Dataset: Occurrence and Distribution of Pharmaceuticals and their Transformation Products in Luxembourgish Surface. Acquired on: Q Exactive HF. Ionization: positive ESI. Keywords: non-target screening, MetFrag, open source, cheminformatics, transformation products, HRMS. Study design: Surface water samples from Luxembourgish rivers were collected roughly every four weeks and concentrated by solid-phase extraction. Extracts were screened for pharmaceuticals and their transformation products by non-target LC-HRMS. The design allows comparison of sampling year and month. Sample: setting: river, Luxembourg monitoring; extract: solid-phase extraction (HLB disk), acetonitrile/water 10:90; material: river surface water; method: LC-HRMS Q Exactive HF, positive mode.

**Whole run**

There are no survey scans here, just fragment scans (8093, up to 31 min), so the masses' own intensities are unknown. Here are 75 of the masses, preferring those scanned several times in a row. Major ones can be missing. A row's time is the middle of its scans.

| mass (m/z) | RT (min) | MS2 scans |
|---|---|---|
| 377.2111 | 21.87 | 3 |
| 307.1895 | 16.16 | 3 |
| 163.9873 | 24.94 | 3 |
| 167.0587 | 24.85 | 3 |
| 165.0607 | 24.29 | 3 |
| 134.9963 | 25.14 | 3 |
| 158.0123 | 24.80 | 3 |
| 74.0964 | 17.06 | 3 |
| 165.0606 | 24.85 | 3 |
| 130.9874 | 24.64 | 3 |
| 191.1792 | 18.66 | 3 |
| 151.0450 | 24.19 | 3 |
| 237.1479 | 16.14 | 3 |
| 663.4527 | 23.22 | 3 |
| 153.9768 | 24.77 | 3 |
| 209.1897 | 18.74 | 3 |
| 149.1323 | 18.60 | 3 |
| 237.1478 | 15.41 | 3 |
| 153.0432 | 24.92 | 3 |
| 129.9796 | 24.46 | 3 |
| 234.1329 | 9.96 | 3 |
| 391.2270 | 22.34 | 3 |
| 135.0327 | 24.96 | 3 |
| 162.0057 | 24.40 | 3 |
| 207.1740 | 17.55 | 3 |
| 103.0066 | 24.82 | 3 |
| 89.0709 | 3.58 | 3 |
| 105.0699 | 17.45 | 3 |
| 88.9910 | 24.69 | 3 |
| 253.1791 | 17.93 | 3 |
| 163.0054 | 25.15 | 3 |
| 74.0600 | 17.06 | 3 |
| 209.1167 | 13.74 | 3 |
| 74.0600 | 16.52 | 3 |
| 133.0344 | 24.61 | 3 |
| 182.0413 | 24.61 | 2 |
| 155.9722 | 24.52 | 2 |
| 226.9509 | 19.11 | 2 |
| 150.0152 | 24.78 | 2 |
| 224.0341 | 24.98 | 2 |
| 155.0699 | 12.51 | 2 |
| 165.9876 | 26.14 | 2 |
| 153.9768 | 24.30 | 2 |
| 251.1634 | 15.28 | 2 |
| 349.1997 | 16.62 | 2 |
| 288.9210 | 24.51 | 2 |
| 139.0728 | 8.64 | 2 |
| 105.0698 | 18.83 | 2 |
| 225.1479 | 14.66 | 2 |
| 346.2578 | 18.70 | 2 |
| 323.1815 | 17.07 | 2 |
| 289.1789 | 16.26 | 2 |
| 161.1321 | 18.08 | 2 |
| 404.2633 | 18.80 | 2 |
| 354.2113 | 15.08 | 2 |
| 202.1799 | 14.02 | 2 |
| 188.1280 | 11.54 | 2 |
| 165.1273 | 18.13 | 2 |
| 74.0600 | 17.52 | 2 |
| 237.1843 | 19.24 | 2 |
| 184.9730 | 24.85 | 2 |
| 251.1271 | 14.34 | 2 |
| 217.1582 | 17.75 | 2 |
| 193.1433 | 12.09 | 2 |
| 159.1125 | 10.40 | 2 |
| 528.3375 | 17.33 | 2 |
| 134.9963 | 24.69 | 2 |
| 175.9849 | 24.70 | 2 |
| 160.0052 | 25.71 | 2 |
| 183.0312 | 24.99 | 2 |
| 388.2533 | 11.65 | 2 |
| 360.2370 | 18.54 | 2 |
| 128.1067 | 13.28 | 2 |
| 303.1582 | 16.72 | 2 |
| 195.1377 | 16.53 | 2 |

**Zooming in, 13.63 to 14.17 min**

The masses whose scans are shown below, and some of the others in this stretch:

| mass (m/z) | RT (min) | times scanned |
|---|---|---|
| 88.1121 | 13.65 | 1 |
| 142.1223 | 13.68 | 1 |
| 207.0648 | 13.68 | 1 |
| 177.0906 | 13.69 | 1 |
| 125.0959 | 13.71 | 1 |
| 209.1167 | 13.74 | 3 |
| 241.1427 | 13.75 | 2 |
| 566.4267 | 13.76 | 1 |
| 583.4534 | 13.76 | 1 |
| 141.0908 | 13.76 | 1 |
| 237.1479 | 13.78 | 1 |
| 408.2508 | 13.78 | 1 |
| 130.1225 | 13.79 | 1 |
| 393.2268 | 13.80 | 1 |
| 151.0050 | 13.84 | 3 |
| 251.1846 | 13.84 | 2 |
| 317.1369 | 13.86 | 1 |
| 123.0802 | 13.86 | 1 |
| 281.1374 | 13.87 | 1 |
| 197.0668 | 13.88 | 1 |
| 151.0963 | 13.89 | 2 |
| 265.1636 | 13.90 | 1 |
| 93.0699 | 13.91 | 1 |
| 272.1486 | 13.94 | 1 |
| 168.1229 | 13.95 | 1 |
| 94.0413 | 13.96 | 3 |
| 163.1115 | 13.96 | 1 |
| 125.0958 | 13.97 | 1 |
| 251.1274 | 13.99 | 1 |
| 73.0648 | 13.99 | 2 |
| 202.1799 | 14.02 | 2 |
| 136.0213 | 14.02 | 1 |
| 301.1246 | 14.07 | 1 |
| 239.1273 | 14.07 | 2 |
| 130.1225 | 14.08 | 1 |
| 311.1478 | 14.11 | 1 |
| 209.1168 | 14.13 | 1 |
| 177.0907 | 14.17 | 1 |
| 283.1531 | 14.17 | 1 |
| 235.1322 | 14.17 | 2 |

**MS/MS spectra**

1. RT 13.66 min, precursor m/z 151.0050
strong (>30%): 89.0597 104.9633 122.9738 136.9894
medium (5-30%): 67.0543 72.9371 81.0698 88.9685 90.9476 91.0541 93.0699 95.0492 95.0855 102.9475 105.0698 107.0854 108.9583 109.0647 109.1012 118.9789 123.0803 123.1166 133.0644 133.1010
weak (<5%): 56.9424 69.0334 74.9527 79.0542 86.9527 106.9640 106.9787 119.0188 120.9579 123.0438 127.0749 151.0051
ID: Reads as inorganic or metal-containing ion.

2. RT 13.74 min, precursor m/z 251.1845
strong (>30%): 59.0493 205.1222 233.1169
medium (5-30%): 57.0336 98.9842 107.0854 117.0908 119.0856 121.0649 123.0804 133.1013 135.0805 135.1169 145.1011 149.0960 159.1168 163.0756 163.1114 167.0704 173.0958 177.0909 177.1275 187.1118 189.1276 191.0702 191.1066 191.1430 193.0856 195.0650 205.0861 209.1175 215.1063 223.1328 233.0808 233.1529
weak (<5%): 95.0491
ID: Ion formula probably C12H27O5+.

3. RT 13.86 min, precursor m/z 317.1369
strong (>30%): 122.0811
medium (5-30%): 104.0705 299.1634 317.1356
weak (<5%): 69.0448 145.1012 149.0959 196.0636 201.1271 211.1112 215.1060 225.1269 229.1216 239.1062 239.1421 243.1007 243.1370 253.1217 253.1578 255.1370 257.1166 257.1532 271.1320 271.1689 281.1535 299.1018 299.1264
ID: Fragments with one fitting formula: 122.0811 C4H12NO3+, 104.0705 C4H10NO2+. Tentative formulas, best first: C12H22N4O4P+, score 0.56. Top candidate: [M+H]+ of C12H21N4O4P. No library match.

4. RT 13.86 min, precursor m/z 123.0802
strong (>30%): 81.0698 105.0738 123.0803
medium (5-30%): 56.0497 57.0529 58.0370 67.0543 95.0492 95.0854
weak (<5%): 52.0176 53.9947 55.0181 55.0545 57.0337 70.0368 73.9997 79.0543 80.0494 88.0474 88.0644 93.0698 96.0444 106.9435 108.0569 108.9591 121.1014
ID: Ion C8H11O+, likely [M+H]+ of C8H10O; structure open.
Candidates for C8H10O [M+H]+, with the chance of each: 3,4-Xylenol, Cc1ccc(O)cc1C, p=0.06; 2-Methylbenzyl alcohol, Cc1ccccc1CO, p=0.04; 2,4-dimethylphenol, Cc1ccc(O)c(C)c1, p=0.04; 4-Ethylphenol, CCc1ccc(O)cc1, p=0.04; 2,6-Xylenol, Cc1cccc(C)c1O, p=0.04; something else, p=0.78
Peaks: 57.0337 C3H5O+ (loss of C5H6); 67.0543 C5H7+ (loss of C3H4O); 79.0543 C6H7+ (loss of C2H4O); 81.0698 C6H9+ (loss of C2H2O); 93.0698 C7H9+ (loss of CH2O); 95.0492 C6H7O+ (loss of C2H4); 95.0854 C7H11+ (loss of CO); 123.0803 C8H11O+ (precursor)

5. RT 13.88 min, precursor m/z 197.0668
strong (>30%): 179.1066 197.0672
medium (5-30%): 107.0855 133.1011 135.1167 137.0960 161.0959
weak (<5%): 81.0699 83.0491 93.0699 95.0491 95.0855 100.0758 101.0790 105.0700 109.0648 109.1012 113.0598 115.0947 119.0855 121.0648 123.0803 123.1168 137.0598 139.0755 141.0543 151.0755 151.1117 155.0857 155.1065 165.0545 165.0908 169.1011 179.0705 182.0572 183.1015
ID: Formula: undetermined. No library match.

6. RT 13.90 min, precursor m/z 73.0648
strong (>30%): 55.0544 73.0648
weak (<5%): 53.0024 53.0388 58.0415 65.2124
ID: Ion C4H9O+, likely [M+H]+ of C4H8O; structure open. Likely class: Organooxygen compounds.
Candidates for C4H8O [M+H]+, with the chance of each: Butanone, CCC(C)=O, p=0.29; 2-methylpropanal, CC(C)C=O, p=0.11; something else, p=0.60
Peaks: 55.0544 C4H7+ (loss of H2O); 73.0648 C4H9O+ (precursor)

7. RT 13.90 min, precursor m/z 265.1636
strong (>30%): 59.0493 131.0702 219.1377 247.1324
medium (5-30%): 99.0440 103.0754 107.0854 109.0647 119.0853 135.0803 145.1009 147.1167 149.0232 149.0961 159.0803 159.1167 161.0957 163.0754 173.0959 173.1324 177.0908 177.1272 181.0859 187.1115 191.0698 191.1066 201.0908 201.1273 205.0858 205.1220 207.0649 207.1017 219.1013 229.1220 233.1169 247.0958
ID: Ion formula probably C12H25O6+. The call may need more than this one scan.

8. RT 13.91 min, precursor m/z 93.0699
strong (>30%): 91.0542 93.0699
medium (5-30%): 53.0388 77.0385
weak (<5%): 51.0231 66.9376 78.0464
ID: Composition C7H9+; not identified further.

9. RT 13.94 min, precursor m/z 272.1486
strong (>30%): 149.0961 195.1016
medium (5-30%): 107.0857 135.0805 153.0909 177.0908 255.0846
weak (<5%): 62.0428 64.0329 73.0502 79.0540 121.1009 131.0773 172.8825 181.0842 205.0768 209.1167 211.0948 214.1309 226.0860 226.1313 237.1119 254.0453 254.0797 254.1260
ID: Ion C13H22NO5+, likely [M+NH4]+ of C13H18O5; structure open.
Peaks: 107.0857 C8H11+ (loss of C5H11NO5); 135.0805 C9H11O+ (loss of C4H11NO4); 149.0961 C10H13O+ (loss of C3H9NO4); 153.0909 C9H13O2+ (loss of C4H9NO3); 177.0908 C11H13O2+; 195.1016 C11H15O3+ (loss of C2H7NO2)

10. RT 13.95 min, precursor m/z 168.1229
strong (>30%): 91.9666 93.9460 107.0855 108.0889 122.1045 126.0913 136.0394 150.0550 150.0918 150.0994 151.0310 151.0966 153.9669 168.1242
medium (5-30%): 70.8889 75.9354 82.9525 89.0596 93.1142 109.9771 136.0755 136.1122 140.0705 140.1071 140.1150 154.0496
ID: Ion formula probably C6H18NO4+. Another ion of the same compound would help confirm this.

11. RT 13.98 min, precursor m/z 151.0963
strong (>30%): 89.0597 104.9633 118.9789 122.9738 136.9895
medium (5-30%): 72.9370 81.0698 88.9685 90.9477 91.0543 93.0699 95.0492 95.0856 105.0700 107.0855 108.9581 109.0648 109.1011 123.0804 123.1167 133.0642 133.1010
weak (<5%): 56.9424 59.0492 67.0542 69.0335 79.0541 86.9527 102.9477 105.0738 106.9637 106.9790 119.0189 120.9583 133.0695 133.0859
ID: Ion C6H15O4+, likely [M+H]+ of C6H14O4; structure open. Much of the strong signal is not assigned to this ion.

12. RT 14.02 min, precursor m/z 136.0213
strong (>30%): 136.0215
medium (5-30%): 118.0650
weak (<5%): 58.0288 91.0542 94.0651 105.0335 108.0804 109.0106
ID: Ion formula probably C7H6NS+. The call may need more than this one scan.

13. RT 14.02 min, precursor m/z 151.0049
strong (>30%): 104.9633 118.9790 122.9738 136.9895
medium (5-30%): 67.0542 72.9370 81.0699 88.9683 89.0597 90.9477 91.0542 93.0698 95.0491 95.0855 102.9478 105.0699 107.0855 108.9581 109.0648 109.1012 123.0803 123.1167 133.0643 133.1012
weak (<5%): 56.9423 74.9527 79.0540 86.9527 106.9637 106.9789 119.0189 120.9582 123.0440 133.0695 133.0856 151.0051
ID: Reads as inorganic or metal-containing ion.

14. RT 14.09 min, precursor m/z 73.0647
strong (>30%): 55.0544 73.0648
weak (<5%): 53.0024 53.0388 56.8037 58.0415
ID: Ion C4H9O+, likely [M+H]+ of C4H8O; structure open.
Candidates for C4H8O [M+H]+, with the chance of each: Butanone, CCC(C)=O, p=0.47; 2-methylpropanal, CC(C)C=O, p=0.11; something else, p=0.42
Peaks: 55.0544 C4H7+ (loss of H2O); 73.0648 C4H9O+ (precursor)

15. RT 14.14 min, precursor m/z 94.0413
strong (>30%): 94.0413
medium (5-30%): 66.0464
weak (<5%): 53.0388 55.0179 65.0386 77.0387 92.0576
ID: Neutral losses: CO to 66.0464. Fragments with one fitting formula: 77.0387 C6H5+, 65.0386 C5H5+, 55.0179 C3H3O+, 53.0388 C4H5+. Formula: undetermined. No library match.

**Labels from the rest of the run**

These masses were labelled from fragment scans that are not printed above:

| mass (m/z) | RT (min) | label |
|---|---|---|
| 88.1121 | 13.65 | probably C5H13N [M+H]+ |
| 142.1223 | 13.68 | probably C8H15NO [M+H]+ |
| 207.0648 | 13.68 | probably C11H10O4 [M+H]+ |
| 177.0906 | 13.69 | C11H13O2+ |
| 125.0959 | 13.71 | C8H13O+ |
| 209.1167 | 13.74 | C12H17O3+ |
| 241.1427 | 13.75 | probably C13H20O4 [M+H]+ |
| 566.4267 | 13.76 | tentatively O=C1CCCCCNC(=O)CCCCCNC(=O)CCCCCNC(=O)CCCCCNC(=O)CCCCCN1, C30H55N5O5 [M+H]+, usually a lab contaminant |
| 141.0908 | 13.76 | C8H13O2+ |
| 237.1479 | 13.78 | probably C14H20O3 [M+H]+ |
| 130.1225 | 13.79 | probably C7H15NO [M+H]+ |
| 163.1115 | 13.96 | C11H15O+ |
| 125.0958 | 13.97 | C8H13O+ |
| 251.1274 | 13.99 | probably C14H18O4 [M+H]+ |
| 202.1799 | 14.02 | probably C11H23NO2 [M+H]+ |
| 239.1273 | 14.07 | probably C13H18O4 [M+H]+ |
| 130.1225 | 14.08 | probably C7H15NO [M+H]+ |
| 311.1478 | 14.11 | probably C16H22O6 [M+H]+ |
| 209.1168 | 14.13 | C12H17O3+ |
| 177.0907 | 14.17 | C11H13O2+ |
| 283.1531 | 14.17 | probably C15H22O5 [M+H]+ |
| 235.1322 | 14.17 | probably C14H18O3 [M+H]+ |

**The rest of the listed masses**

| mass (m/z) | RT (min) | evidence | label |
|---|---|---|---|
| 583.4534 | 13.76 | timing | probably [M+NH4]+ of the molecule that gives 566.4267 (C30H55N5O5), usually a lab contaminant |
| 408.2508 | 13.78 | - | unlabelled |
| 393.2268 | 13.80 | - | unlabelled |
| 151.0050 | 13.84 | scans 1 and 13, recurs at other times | probably an inorganic or metal-containing ion (perhaps background, or a peak's tail) |
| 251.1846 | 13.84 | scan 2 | tentatively C12H27O5+ |
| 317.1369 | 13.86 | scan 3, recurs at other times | unlabelled (perhaps background, or a peak's tail) |
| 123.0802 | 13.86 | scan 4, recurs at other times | probably C8H10O [M+H]+ (perhaps background, or a peak's tail) |
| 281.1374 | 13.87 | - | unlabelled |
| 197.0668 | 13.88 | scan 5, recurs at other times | unlabelled (perhaps background, or a peak's tail) |
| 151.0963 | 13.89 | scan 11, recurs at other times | probably C6H14O4 [M+H]+ (the spectrum may be mixed) (perhaps background, or a peak's tail) |
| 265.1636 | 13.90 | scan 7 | tentatively C12H25O6+ |
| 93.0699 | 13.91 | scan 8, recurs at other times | probably C7H9+ (perhaps background, or a peak's tail) |
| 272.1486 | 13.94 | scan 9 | probably C13H18O5 [M+NH4]+ |
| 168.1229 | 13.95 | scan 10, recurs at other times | tentatively C6H18NO4+ (perhaps background, or a peak's tail) |
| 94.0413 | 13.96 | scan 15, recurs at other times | unlabelled (perhaps background, or a peak's tail) |
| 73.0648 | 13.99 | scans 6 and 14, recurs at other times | probably C4H8O [M+H]+ (perhaps background, or a peak's tail) |
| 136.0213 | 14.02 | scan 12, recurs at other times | tentatively C7H6NS+ (perhaps background, or a peak's tail) |
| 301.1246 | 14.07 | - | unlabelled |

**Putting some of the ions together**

- At 13.76 min, 2 masses probably come from one molecule, tentatively O=C1CCCCCNC(=O)CCCCCNC(=O)CCCCCNC(=O)CCCCCNC(=O)CCCCCN1 (C30H55N5O5), usually a lab contaminant: 566.4267 [M+H]+ and 583.4534 [M+NH4]+.